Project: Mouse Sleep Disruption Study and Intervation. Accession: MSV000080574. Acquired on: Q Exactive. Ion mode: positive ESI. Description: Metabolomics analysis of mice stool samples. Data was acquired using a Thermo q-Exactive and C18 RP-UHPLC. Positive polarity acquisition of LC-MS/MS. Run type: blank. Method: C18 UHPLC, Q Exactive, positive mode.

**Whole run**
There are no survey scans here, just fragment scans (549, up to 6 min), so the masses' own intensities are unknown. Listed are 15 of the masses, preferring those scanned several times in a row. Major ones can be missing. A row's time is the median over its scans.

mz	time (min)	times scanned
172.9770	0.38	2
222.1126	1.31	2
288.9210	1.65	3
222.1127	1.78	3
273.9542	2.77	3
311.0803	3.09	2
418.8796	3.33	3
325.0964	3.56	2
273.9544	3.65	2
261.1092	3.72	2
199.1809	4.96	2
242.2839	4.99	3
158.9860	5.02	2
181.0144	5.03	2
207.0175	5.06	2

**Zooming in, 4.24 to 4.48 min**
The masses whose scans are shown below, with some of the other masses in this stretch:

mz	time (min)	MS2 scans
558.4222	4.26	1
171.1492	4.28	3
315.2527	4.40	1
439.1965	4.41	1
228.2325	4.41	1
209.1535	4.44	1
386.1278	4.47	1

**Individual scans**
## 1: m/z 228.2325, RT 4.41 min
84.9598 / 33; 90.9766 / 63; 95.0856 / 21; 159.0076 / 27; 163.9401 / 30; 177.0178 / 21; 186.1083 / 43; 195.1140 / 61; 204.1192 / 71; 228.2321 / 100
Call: Ion formula probably C14H30NO+. This spectrum alone may not be enough to confirm it. Some main peaks are unassigned, so the spectrum may be mixed.

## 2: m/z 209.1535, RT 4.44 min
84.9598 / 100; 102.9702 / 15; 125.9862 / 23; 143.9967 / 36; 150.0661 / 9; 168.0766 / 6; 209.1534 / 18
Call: Ion formula probably C13H21O2+. This ion alone may not settle the call. Some main peaks are unassigned, so the spectrum may be mixed.

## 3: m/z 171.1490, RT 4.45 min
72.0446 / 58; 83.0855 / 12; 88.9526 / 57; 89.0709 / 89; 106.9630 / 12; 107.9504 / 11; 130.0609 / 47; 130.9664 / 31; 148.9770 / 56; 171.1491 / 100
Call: Ion C9H19N2O+, likely [M+H]+ of C9H18N2O; structure open.

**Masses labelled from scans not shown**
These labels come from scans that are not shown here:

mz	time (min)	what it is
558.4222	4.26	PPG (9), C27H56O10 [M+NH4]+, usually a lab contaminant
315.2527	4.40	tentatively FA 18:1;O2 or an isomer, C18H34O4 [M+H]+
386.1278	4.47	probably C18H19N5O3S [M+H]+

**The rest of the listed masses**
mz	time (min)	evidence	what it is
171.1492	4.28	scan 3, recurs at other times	probably C9H18N2O [M+H]+ (perhaps background, or a peak's tail)
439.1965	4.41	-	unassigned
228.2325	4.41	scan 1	tentatively C14H30NO+ (the spectrum may be mixed)
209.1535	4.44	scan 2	tentatively C13H21O2+ (the spectrum may be mixed)